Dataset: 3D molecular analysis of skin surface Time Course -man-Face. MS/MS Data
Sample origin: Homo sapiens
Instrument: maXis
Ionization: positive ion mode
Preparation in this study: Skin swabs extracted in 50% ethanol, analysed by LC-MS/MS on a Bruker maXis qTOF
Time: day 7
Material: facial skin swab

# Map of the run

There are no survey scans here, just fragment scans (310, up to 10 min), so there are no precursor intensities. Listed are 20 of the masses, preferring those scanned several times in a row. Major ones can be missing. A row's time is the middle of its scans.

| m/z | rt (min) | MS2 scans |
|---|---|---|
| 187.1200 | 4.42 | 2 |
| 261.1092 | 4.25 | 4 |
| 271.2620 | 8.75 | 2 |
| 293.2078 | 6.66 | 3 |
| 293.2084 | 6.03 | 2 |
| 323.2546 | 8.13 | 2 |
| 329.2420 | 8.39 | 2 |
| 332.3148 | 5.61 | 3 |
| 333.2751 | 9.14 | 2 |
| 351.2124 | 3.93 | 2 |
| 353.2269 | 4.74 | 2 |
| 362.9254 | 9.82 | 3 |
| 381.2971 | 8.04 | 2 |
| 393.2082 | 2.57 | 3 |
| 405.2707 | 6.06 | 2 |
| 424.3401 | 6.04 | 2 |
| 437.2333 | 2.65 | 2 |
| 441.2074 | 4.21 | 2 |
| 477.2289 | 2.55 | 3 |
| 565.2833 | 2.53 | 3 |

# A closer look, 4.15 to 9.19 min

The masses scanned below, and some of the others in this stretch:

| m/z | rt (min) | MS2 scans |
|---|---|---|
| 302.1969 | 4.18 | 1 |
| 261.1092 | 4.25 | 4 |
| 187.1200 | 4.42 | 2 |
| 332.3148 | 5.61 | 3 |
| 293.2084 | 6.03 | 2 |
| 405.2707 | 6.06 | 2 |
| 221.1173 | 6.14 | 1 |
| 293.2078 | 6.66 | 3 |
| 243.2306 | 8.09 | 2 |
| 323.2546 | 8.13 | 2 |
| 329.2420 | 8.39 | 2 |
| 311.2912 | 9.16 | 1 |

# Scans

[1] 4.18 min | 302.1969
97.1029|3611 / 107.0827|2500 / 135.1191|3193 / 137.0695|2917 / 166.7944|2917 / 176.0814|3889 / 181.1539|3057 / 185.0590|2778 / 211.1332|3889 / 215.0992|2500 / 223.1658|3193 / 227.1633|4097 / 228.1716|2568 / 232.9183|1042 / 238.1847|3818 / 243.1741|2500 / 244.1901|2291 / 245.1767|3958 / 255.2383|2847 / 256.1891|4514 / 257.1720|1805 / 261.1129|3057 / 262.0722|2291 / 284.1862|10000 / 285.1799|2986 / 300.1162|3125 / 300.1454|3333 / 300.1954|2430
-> Composition C15H28NO5+; not identified further. Some main peaks are unassigned, so the spectrum may be mixed.

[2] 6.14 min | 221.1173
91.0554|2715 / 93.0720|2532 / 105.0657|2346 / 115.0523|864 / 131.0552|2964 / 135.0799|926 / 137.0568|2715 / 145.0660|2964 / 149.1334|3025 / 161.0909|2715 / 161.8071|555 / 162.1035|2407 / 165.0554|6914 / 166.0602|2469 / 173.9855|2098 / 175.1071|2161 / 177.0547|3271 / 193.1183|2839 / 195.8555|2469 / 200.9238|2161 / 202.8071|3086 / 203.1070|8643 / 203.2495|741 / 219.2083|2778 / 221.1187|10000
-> Best ion formula, uncertain: C13H17O3+.

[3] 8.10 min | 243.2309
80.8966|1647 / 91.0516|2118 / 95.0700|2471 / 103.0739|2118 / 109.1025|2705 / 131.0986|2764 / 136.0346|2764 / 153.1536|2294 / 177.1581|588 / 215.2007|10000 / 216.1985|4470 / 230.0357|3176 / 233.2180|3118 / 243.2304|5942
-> Best ion formula, uncertain: C15H31O2+. Some main peaks are unassigned, so the spectrum may be mixed.

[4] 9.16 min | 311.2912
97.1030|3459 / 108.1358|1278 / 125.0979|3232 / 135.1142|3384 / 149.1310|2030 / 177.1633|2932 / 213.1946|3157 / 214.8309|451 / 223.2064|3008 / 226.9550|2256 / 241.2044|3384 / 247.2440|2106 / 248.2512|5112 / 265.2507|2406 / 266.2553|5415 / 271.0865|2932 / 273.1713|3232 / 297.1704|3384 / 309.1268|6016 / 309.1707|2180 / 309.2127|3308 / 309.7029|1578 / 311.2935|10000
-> Best ion formula, uncertain: C20H39O2+. This scan alone may not settle the call. Some main peaks are unassigned, so the spectrum may be mixed.

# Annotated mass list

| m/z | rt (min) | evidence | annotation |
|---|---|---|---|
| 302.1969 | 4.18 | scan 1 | probably C15H28NO5+ (the spectrum may be mixed) |
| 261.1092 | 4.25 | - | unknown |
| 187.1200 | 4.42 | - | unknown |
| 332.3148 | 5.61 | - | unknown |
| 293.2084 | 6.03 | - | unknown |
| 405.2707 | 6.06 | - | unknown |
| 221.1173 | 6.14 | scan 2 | tentatively C13H17O3+ |
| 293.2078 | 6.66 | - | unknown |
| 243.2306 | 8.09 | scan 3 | tentatively C15H31O2+ (the spectrum may be mixed) |
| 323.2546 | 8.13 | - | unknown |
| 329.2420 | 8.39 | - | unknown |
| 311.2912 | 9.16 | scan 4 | tentatively C20H39O2+ (the spectrum may be mixed) |